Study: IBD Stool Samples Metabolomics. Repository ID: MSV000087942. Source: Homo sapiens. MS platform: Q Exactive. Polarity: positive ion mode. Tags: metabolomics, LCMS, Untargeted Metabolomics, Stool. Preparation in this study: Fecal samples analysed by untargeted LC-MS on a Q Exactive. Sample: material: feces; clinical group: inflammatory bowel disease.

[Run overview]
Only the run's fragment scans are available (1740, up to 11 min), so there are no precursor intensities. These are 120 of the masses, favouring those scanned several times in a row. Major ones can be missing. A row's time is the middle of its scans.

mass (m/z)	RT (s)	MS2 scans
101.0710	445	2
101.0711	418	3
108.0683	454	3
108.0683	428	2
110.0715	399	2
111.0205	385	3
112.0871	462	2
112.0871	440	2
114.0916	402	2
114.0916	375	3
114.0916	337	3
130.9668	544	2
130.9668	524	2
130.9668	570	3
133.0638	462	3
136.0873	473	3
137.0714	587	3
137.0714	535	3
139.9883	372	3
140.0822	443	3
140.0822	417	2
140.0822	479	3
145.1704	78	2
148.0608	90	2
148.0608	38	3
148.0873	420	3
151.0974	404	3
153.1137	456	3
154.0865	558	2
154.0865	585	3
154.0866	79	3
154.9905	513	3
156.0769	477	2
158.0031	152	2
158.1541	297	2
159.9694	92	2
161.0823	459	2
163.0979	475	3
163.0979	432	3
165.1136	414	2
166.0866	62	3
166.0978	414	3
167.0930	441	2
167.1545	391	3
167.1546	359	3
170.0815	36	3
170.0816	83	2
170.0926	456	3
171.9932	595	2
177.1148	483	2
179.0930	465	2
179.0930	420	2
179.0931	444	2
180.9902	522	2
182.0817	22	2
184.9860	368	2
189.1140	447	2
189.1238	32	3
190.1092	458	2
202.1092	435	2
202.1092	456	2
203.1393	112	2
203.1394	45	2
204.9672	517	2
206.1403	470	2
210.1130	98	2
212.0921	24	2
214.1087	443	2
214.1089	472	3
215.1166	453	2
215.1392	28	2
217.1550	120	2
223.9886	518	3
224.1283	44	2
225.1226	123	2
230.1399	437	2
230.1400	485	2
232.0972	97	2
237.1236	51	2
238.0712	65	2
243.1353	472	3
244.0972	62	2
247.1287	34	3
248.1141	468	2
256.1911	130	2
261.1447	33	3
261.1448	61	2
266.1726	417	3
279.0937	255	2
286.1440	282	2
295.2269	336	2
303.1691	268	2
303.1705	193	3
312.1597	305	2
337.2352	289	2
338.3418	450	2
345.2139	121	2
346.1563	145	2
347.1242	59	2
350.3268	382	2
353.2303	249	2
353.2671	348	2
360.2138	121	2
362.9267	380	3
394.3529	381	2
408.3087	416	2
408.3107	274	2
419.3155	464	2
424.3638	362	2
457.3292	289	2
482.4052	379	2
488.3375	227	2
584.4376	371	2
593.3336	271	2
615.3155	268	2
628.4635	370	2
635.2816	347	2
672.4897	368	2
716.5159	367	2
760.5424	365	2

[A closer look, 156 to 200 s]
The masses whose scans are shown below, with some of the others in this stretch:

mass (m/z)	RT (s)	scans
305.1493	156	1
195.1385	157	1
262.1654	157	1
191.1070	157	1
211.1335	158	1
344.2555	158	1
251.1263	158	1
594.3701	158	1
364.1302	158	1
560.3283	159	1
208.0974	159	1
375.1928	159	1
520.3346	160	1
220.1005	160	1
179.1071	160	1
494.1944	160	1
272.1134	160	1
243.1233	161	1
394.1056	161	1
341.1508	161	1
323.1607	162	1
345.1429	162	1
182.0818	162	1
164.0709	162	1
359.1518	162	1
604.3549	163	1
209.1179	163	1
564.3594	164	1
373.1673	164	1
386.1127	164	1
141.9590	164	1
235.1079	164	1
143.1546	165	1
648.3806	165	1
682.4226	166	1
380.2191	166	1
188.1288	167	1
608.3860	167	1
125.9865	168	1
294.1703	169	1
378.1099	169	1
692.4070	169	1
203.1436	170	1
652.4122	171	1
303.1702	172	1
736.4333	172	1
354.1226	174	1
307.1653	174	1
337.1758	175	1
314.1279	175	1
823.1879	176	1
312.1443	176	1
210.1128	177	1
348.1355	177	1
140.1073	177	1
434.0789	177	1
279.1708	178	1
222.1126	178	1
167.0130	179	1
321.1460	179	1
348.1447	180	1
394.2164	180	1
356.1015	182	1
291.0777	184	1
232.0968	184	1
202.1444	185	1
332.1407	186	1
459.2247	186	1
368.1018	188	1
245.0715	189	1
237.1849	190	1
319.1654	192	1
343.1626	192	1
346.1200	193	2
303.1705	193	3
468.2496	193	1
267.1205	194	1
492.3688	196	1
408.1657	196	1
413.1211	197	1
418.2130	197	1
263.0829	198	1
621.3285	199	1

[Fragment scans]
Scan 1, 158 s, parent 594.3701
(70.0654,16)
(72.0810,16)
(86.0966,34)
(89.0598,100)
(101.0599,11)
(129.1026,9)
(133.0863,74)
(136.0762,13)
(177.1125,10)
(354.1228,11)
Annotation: Composition C25H56NO14+; not identified further. Confidence 0.99.
Fragment ions: 177.1125 C8H17O4+; 133.0863 C6H13O3+; 101.0599 C5H9O2+; 89.0598 C4H9O2+

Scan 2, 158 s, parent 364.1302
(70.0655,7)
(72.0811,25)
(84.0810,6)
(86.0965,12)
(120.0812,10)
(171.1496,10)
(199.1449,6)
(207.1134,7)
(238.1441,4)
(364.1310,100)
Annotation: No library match. Formula: undetermined. Fragments with one fitting formula: 171.1496 C9H19N2O+, 120.0812 C8H10N+, 86.0965 C5H12N+, 84.0810 C5H10N+, 72.0811 C4H10N+, 70.0655 C4H8N+.

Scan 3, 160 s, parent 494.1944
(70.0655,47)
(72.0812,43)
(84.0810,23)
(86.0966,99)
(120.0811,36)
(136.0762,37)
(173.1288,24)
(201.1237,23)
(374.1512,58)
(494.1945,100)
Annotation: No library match. Formula: undetermined. Fragments with one fitting formula: 173.1288 C8H17N2O2+, 136.0762 C8H10NO+, 120.0811 C8H10N+, 86.0966 C5H12N+, 84.0810 C5H10N+, 72.0812 C4H10N+, 70.0655 C4H8N+.

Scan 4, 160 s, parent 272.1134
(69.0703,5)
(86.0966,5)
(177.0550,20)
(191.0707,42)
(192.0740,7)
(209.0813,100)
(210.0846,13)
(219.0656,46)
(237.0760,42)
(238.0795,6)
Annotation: C12H18NO6+; most likely C12H14O6 as [M+NH4]+. No structure assigned. Confidence 0.97.
Fragment ions: 237.0760 C12H13O5+ (H2O + NH3 lost); 219.0656 C12H11O4+ (2 H2O + NH3 lost); 209.0813 C11H13O4+ (CH5NO2 lost); 191.0707 C11H11O3+; 177.0550 C10H9O3+; 69.0703 C5H9+

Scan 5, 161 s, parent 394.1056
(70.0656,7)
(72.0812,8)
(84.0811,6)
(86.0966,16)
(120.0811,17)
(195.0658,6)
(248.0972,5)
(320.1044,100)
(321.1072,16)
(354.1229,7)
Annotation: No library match. Tentative formulas, best first: C15H19F3N3O4S+ 0.71. The first would be C15H18F3N3O4S as [M+H]+. Under C15H19F3N3O4S+: assigned product ions: 320.1044 C13H17F3N3OS+, 120.0811 C8H10N+, 86.0966 C5H12N+, 84.0811 C5H10N+, 72.0812 C4H10N+, 70.0656 C4H8N+. Precursor loses C2H2O3 to 320.1044.

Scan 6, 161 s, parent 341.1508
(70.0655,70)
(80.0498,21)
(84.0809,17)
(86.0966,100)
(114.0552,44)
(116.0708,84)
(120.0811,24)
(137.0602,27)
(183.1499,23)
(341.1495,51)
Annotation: Tentatively COc1cc(CNC(Cc2c[nH]c3ccccc23)C(=O)O)ccc1O or a related isomer (C19H20N2O4, [M+H]+). This scan alone may not settle the call. Confidence 0.53.
Structure candidates for C19H20N2O4 [M+H]+, most likely first: 32% COc1cc(CNC(Cc2c[nH]c3ccccc23)C(=O)O)ccc1O; 68% other
Fragment ions: 341.1495 C19H21N2O4+ (precursor); 137.0602 C8H9O2+; 120.0811 C8H10N+; 116.0708 C5H10NO2+; 114.0552 C5H8NO2+; 86.0966 C5H12N+; 84.0809 C5H10N+; 80.0498 C5H6N+; 70.0655 C4H8N+

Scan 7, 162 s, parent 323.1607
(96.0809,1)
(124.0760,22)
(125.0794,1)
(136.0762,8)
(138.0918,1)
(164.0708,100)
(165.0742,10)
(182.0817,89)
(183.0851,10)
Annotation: Best ion formula, uncertain: C16H23N2O5+. Confidence 0.51.
Fragment ions: 182.0817 C9H12NO3+; 164.0708 C9H10NO2+; 136.0762 C8H10NO+; 124.0760 C7H10NO+

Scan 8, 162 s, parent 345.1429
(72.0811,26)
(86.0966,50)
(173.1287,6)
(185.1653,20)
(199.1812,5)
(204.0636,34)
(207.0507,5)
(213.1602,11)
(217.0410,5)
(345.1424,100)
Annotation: Best ion formula, uncertain: C16H22N2NaO5+. Another ion of the same compound would help confirm this. Confidence 0.62.
Fragment ions: 345.1424 C16H22N2NaO5+ (precursor); 207.0507 C8H10NNaO4+•; 204.0636 C9H11NNaO3+; 173.1287 C8H17N2O2+; 86.0966 C5H12N+; 72.0811 C4H10N+

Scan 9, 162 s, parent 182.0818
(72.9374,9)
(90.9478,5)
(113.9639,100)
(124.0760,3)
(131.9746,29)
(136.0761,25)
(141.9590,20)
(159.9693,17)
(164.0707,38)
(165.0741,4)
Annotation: Best ion formula, uncertain: C9H12NO3+. Much of the strong signal is not assigned to this ion.

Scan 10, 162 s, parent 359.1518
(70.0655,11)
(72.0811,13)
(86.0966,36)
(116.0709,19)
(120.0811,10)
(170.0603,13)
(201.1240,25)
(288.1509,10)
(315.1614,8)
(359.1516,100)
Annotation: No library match. Tentative formulas, best first: C18H20FN4O3+ 0.55. The first would be C18H19FN4O3 as [M+H]+. Under C18H20FN4O3+: fragment formulas: 315.1614 C17H20FN4O+, 288.1509 C16H19FN3O+, 170.0603 C11H8NO+, 120.0811 C8H10N+, 116.0709 C5H10NO2+, 86.0966 C5H12N+, 72.0811 C4H10N+, 70.0655 C4H8N+. Precursor loses CO2 to 315.1614.

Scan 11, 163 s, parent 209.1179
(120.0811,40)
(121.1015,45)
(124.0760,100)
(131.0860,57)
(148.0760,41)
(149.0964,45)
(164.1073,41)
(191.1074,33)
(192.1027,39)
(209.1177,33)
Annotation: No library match. Formula: undetermined. Precursor loses H2O to 191.1074, C2H4O2 to 149.0964. Fragments with one fitting formula: 164.1073 C10H14NO+, 149.0964 C10H13O+, 131.0860 C10H11+, 121.1015 C9H13+.

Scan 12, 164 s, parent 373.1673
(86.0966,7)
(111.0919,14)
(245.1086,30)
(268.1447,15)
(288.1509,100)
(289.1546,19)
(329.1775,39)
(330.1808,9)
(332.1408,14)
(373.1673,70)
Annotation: C19H22FN4O3+; most likely C19H21FN4O3 as [M+H]+. No structure assigned. Confidence 0.96.
Structure candidates for C19H21FN4O3 [M+H]+, most likely first: 11% CC(=N)N1CCN(c2cc3c(cc2F)c(=O)c(C(=O)O)cn3C2CC2)CC1 (in silico); 89% other
Fragment ions: 373.1673 C19H22FN4O3+ (precursor); 332.1408 C17H19FN3O3+ (C2H3N lost); 329.1775 C18H22FN4O+ (CO2 lost); 268.1447 C16H18N3O+; 111.0919 C6H11N2+; 86.0966 C5H12N+

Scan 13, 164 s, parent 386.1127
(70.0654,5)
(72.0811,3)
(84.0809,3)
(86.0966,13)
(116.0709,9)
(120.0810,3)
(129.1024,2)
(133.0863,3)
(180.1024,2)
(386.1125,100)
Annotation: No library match. Tentative formulas, best first: C14H20N5O6S+ 0.10. Fragments with one fitting formula: 133.0863 C6H13O3+, 129.1024 C6H13N2O+, 120.0810 C8H10N+, 116.0709 C5H10NO2+, 86.0966 C5H12N+, 84.0809 C5H10N+, 72.0811 C4H10N+, 70.0654 C4H8N+.

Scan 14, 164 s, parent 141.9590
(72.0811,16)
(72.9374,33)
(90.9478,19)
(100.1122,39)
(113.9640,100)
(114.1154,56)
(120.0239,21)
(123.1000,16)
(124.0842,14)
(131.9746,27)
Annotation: Reads as inorganic or metal-containing ion. Confidence 0.80.

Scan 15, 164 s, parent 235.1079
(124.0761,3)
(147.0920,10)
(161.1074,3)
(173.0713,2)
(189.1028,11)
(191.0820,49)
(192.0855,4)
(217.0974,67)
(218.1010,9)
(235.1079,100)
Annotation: Tentatively 4-(2-hydroxyethyl)-6,7-dimethyl-1H-quinoxaline-2,3-dione, Cc1cc2[nH]c(=O)c(=O)n(CCO)c2cc1C (C12H14N2O3, [M+H]+). Confidence 0.56.
Structure candidates for C12H14N2O3 [M+H]+, most likely first: 56% 4-(2-hydroxyethyl)-6,7-dimethyl-1H-quinoxaline-2,3-dione, Cc1cc2[nH]c(=O)c(=O)n(CCO)c2cc1C; 44% other
Fragment ions: 235.1079 C12H15N2O3+ (precursor); 217.0974 C12H13N2O2+ (H2O lost); 191.0820 C10H11N2O2+ (C2H4O lost); 189.1028 C11H13N2O+ (CH2O2 lost); 161.1074 C10H13N2+ (C2H2O3 lost); 147.0920 C9H11N2+ (C3H4O3 lost); 124.0761 C7H10NO+

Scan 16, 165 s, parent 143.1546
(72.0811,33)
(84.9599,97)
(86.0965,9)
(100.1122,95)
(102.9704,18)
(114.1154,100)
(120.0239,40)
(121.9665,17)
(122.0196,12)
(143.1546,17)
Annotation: C8H19N2+; most likely C8H18N2 as [M+H]+. No structure assigned. Confidence 0.73.
Fragment ions: 143.1546 C8H19N2+ (precursor); 100.1122 C6H14N+ (C2H5N lost); 86.0965 C5H12N+ (C3H7N lost); 72.0811 C4H10N+ (C4H9N lost)

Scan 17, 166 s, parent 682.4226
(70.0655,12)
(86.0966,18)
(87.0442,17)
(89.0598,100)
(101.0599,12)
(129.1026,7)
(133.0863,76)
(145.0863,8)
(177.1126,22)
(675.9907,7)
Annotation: C29H64NO16+; most likely C29H60O16 as [M+NH4]+. No structure assigned. Confidence 0.75.
Structure candidates for C29H60O16 [M+NH4]+, most likely first: 9% OCCOCCOCCOCCOCCOCCOCCOCC(O)COCCOCCOCCOCCOCCOCCO (in silico); 5% COC(O)COCCOCCOCCOCCOCCOCCOCCOCCOCCOCCOCCOCCOCCO; 3% OCCOCCOCCOCCOCCOCCOCC(O)CC(O)COCCOCCOCCOCCOCCOCCO (in silico); 83% other
Fragment ions: 177.1126 C8H17O4+; 145.0863 C7H13O3+; 133.0863 C6H13O3+; 101.0599 C5H9O2+; 89.0598 C4H9O2+; 87.0442 C4H7O2+

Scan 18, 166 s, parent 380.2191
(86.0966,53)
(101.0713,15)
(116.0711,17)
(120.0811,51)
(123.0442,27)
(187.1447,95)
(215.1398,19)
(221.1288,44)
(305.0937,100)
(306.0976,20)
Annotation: C19H30N3O5+; most likely C19H29N3O5 as [M+H]+. No structure assigned. This scan alone may not settle the call. Confidence 0.72.
Fragment ions: 221.1288 C12H17N2O2+; 215.1398 C10H19N2O3+; 187.1447 C9H19N2O2+; 123.0442 C7H7O2+; 120.0811 C8H10N+; 116.0711 C5H10NO2+; 101.0713 C4H9N2O+; 86.0966 C5H12N+

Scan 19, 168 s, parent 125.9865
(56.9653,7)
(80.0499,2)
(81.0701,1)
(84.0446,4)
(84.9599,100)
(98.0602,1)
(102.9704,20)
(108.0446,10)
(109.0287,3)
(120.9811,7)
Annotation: Reads as calcium adduct ion (CaC3H4NO2+). Confidence 0.65.

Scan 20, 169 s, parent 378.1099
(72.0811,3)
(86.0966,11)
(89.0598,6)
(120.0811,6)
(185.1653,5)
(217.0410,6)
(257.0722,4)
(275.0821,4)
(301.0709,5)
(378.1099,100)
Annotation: Best ion formula, uncertain: C15H21N3NaO5S+. Confidence 0.55.
Structure candidates for C15H21N3O5S [M+Na]+, most likely first: 14% CSCCC(CO)NC(=O)CC1NC(=O)N(Cc2ccco2)C1=O; 86% other
Fragment ions: 378.1099 C15H21N3NaO5S+ (precursor); 275.0821 C12H16N2NaO2S+; 257.0722 C12H14N2NaOS+; 217.0410 C9H10N2NaOS+; 120.0811 C8H10N+; 89.0598 C4H9O2+; 86.0966 C5H12N+; 72.0811 C4H10N+

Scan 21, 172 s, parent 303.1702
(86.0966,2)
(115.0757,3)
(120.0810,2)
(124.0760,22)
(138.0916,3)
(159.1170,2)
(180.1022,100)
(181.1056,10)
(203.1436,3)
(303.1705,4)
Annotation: Best ion formula, uncertain: C17H23N2O3+. Confidence 0.53.
Fragment ions: 303.1705 C17H23N2O3+ (precursor); 180.1022 C10H14NO2+; 124.0760 C7H10NO+

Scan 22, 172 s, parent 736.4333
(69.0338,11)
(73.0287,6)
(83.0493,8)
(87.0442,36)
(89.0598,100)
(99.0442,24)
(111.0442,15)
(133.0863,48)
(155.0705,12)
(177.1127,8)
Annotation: C32H66NO17+; most likely C32H62O17 as [M+NH4]+. No structure assigned. Confidence 0.87.
Structure candidates for C32H62O17 [M+NH4]+, most likely first: 12% OCCOCCOCCOCCOCCOCCOCCOC1COC2C(OCCOCCOCCOCCOCCOCCO)COC12 (in silico); 88% other
Fragment ions: 177.1127 C8H17O4+; 155.0705 C8H11O3+; 133.0863 C6H13O3+; 111.0442 C6H7O2+; 99.0442 C5H7O2+; 89.0598 C4H9O2+; 87.0442 C4H7O2+; 83.0493 C5H7O+; 73.0287 C3H5O2+; 69.0338 C4H5O+

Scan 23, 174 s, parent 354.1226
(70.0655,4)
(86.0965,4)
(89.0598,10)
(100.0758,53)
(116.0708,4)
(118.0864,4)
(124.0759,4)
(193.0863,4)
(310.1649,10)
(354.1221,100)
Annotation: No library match. Tentative formulas, best first: C13H24NO8S+ 0.10. Fragments with one fitting formula: 124.0759 C7H10NO+, 118.0864 C5H12NO2+, 116.0708 C5H10NO2+, 100.0758 C5H10NO+, 89.0598 C4H9O2+, 86.0965 C5H12N+, 70.0655 C4H8N+.

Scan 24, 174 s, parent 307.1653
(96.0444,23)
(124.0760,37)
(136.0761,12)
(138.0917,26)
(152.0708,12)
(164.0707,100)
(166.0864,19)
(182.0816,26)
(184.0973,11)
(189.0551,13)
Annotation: Composition C16H23N2O4+; not identified further. This scan alone may not settle the call. Confidence 0.94.
Fragment ions: 189.0551 C11H9O3+; 184.0973 C9H14NO3+; 182.0816 C9H12NO3+; 166.0864 C9H12NO2+; 164.0707 C9H10NO2+; 152.0708 C8H10NO2+; 138.0917 C8H12NO+; 136.0761 C8H10NO+; 124.0760 C7H10NO+; 96.0444 C5H6NO+

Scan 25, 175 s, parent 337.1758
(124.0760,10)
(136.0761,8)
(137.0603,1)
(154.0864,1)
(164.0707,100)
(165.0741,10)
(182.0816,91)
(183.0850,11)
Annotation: C17H25N2O5+; most likely C17H24N2O5 as [M+H]+. No structure assigned. This scan alone may not settle the call. Confidence 0.75.
Fragment ions: 182.0816 C9H12NO3+; 164.0707 C9H10NO2+; 136.0761 C8H10NO+; 124.0760 C7H10NO+

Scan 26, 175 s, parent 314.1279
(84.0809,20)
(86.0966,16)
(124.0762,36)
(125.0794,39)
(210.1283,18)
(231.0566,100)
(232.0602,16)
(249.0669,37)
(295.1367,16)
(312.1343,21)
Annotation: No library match. Formula: undetermined. Fragments with one fitting formula: 124.0762 C7H10NO+, 86.0966 C5H12N+, 84.0809 C5H10N+.

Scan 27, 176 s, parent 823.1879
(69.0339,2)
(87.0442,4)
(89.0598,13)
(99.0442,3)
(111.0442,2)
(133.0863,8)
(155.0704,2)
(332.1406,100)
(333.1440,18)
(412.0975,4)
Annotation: Best ion formula, uncertain: C34H37F2N6O12S2+. Confidence 0.75.
Fragment ions: 133.0863 C6H13O3+; 89.0598 C4H9O2+; 87.0442 C4H7O2+

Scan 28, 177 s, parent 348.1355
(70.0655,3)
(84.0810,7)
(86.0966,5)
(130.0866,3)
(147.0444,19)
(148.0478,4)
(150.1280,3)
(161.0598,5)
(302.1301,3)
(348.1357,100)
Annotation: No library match. Tentative formulas, best first: C20H18N3O3+ 0.24; C17H19FN3O4+ 0.09. Precursor loses CH2O2 to 302.1301. Fragments with one fitting formula: 150.1280 C10H16N+, 130.0866 C6H12NO2+, 86.0966 C5H12N+, 84.0810 C5H10N+, 70.0655 C4H8N+.

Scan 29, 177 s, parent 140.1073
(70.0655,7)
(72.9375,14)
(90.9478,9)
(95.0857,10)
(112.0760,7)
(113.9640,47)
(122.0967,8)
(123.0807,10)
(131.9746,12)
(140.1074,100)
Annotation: Best ion formula, uncertain: C8H14NO+.

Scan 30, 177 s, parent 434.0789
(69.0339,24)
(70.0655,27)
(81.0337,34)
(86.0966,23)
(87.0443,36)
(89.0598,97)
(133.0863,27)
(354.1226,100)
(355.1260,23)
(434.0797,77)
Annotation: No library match. Tentative formulas, best first: C13H24NO11S2+ 0.81. Under C13H24NO11S2+: peaks explained: 354.1226 C13H24NO8S+, 133.0863 C6H13O3+, 89.0598 C4H9O2+, 87.0443 C4H7O2+, 86.0966 C5H12N+, 81.0337 C5H5O+, 70.0655 C4H8N+, 69.0339 C4H5O+. Precursor loses SO3 to 354.1226.

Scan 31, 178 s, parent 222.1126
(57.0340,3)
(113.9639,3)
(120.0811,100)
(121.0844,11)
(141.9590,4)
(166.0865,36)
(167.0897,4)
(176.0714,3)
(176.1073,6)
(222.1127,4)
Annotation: C12H15NO3, [M+H]+, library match (level 2). SMILES CCC(=O)NC(Cc1ccccc1)C(=O)O.
Fragment ions: 222.1127 C12H16NO3+ (precursor); 176.1073 C11H14NO+ (CH2O2 lost); 166.0865 C9H12NO2+ (C3H4O lost); 120.0811 C8H10N+ phenylalanine immonium; 57.0340 C3H5O+

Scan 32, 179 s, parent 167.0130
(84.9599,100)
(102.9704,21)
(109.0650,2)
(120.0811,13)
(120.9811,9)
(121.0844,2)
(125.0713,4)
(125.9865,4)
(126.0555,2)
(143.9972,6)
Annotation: Reads as calcium adduct ion (CaC5H7N2O2+). Confidence 0.86.

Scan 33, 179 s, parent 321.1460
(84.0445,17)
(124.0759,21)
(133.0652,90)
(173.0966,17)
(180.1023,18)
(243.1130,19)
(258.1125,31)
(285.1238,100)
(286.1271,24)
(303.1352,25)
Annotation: Best ion formula, uncertain: C16H21N2O5+. This scan alone may not settle the call. Confidence 0.65.
Fragment ions: 303.1352 C16H19N2O4+ (H2O lost); 285.1238 C16H17N2O3+ (2 H2O lost); 258.1125 C15H16NO3+ (CH5NO2 lost); 243.1130 C14H15N2O2+ (C2H6O3 lost); 180.1023 C10H14NO2+; 173.0966 C12H13O+; 133.0652 C9H9O+; 124.0759 C7H10NO+; 84.0445 C4H6NO+

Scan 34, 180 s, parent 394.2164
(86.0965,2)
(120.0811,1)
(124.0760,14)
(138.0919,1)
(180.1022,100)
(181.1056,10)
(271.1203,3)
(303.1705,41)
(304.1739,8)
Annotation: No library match. Tentative formulas, best first: C20H32N3O3S+ 0.73. The first would be C20H31N3O3S as [M+H]+. Under C20H32N3O3S+: peaks explained: 303.1705 C17H23N2O3+, 180.1022 C10H14NO2+, 124.0760 C7H10NO+.

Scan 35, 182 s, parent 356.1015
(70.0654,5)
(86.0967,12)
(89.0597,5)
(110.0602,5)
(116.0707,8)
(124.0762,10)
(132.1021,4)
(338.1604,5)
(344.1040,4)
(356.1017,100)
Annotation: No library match. Tentative formulas, best first: C12H22NO9S+ 0.35. Fragments with one fitting formula: 132.1021 C6H14NO2+, 124.0762 C7H10NO+, 116.0707 C5H10NO2+, 110.0602 C6H8NO+, 89.0597 C4H9O2+, 86.0967 C5H12N+, 70.0654 C4H8N+.

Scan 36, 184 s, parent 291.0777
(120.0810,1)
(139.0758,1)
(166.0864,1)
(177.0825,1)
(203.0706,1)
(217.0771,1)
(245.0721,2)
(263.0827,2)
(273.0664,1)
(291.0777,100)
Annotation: C14H12FN2O4+; most likely C14H11FN2O4 as [M+H]+. No structure assigned. Confidence 0.86.
Structure candidates for C14H11FN2O4 [M+H]+, most likely first: 11% CC1(CC(=O)O)c2ccc(F)cc2-c2[nH]c(=O)c(=O)[nH]c21; 89% other
Fragment ions: 291.0777 C14H12FN2O4+ (precursor); 263.0827 C13H12FN2O3+ (CO lost); 245.0721 C13H10FN2O2+ (CH2O2 lost); 217.0771 C12H10FN2O+ (C2H2O3 lost); 203.0706 C12H11O3+ (C2HFN2O lost); 177.0825 C10H10FN2+; 120.0810 C8H10N+

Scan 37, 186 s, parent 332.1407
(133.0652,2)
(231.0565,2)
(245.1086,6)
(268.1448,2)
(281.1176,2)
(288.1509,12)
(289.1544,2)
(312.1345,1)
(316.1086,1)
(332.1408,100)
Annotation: C17H19FN3O3+; most likely C17H18FN3O3 as [M+H]+. No structure assigned. Confidence 0.96. Class: Quinolines and derivatives.
Fragment ions: 332.1408 C17H19FN3O3+ (precursor); 312.1345 C17H18N3O3+ (HF lost); 288.1509 C16H19FN3O+ (CO2 lost); 281.1176 C13H16FN3O3+•; 268.1448 C16H18N3O+ (CHFO2 lost); 231.0565 C12H8FN2O2+; 133.0652 C9H9O+

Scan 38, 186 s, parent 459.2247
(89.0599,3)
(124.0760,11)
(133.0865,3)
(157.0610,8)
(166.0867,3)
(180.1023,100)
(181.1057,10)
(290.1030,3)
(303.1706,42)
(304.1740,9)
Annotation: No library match. Tentative formulas, best first: C23H31N4O6+ 0.18. Fragments with one fitting formula: 157.0610 C6H9N2O3+, 124.0760 C7H10NO+.

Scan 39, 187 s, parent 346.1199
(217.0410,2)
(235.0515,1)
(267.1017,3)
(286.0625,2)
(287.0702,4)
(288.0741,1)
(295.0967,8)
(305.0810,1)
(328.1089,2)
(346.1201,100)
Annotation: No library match. Tentative formulas, best first: C17H17FN3O4+ 0.83; C20H16N3O3+ 0.09. The first would be C17H16FN3O4 as [M+H]+. Under C17H17FN3O4+: fragments: 328.1089 C17H15FN3O3+, 286.0625 C14H9FN3O3+. Precursor loses H2O to 328.1089.

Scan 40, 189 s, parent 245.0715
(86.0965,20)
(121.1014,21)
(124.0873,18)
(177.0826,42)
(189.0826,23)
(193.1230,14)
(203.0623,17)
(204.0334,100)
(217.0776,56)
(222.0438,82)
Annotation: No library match. Formula: undetermined. Precursor loses CO to 217.0776. Fragments with one fitting formula: 124.0873 C6H10N3+, 86.0965 C5H12N+.

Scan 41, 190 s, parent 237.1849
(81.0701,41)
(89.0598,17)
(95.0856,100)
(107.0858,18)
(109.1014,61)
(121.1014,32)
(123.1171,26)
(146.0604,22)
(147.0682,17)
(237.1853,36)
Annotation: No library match. Formula: undetermined. Fragments with one fitting formula: 123.1171 C9H15+, 121.1014 C9H13+, 109.1014 C8H13+, 107.0858 C8H11+, 95.0856 C7H11+, 89.0598 C4H9O2+, 81.0701 C6H9+.

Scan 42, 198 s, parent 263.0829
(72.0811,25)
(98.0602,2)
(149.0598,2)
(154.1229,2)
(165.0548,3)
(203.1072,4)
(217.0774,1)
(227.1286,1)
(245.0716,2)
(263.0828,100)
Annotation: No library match. Tentative formulas, best first: C13H12FN2O3+ 0.60. The first would be C13H11FN2O3 as [M+H]+. Under C13H12FN2O3+: fragments: 245.0716 C13H10FN2O2+, 217.0774 C12H10FN2O+, 165.0548 C9H9O3+, 149.0598 C9H9O2+, 98.0602 C5H8NO+.

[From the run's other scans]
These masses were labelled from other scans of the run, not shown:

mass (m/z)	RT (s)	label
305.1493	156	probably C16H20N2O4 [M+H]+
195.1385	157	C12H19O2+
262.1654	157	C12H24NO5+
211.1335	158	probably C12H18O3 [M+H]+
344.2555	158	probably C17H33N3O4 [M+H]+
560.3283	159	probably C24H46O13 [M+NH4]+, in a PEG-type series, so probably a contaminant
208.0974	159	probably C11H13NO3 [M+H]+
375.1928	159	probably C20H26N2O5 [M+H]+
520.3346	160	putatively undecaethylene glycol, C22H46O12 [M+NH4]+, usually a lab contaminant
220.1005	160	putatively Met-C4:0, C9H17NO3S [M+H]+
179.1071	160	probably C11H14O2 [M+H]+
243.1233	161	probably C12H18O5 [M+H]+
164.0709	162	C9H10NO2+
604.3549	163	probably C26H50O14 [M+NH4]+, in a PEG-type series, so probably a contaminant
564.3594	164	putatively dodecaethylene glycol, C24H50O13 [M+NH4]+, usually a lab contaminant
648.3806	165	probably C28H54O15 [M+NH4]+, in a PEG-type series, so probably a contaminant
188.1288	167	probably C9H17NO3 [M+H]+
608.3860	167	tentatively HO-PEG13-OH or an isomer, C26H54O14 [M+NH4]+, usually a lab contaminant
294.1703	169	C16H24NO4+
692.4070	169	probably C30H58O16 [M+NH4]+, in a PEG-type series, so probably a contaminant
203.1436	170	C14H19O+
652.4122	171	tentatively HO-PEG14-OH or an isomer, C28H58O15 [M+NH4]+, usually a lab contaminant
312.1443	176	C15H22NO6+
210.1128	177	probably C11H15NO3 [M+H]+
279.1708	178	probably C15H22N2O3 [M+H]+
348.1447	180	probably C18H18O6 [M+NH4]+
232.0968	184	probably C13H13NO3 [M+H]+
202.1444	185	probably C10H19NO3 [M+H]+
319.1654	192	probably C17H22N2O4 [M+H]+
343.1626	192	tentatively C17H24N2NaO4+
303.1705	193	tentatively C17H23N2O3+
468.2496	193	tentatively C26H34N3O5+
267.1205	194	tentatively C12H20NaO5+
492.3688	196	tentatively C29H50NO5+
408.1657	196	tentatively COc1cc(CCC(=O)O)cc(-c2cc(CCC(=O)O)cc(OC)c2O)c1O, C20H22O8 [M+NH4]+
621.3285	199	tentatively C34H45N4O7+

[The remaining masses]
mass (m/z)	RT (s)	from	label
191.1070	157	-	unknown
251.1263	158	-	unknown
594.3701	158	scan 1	C25H56NO14+
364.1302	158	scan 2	unknown
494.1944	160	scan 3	unknown
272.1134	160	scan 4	probably C12H14O6 [M+NH4]+
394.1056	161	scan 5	unknown
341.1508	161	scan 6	tentatively COc1cc(CNC(Cc2c[nH]c3ccccc23)C(=O)O)ccc1O or an isomer, C19H20N2O4 [M+H]+
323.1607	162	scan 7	tentatively C16H23N2O5+
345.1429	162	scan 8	tentatively C16H22N2NaO5+
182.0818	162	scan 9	tentatively C9H12NO3+ (the spectrum may be mixed)
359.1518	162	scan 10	unknown
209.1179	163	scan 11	unknown
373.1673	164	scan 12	probably C19H21FN4O3 [M+H]+
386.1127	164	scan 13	unknown
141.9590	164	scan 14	probably an inorganic or metal-containing ion
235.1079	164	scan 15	tentatively 4-(2-hydroxyethyl)-6,7-dimethyl-1H-quinoxaline-2,3-dione, C12H14N2O3 [M+H]+
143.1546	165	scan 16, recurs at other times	probably C8H18N2 [M+H]+ (perhaps background, or a peak's tail)
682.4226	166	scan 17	probably C29H60O16 [M+NH4]+
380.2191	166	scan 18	probably C19H29N3O5 [M+H]+
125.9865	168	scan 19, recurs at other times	probably a calcium adduct ion (perhaps background, or a peak's tail)
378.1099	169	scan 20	tentatively C15H21N3NaO5S+
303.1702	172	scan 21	tentatively C17H23N2O3+
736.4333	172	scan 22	probably C32H62O17 [M+NH4]+, in a PEG-type series, so probably a contaminant
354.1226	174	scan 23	unknown
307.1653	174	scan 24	probably C16H23N2O4+
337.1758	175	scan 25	probably C17H24N2O5 [M+H]+
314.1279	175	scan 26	unknown
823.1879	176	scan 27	tentatively C34H37F2N6O12S2+
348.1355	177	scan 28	unknown
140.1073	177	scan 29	tentatively C8H14NO+
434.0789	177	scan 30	unknown
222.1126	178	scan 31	putatively CCC(=O)NC(Cc1ccccc1)C(=O)O, C12H15NO3 [M+H]+
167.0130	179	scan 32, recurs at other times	probably a calcium adduct ion (perhaps background, or a peak's tail)
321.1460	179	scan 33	tentatively C16H21N2O5+
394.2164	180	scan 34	unknown
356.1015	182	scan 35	unknown
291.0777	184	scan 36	probably C14H11FN2O4 [M+H]+
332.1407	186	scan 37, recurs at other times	probably C17H18FN3O3 [M+H]+ (perhaps background, or a peak's tail)
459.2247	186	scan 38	unknown
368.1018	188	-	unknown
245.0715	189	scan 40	unknown
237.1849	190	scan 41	unknown
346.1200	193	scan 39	unknown
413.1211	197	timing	probably [M+Na]+ of the molecule that gives 408.1657 (C20H22O8)
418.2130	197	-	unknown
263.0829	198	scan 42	unknown

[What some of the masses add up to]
- At 196 s, 2 masses probably come from one molecule, tentatively COc1cc(CCC(=O)O)cc(-c2cc(CCC(=O)O)cc(OC)c2O)c1O (C20H22O8): 408.1657 [M+NH4]+ and 413.1211 [M+Na]+.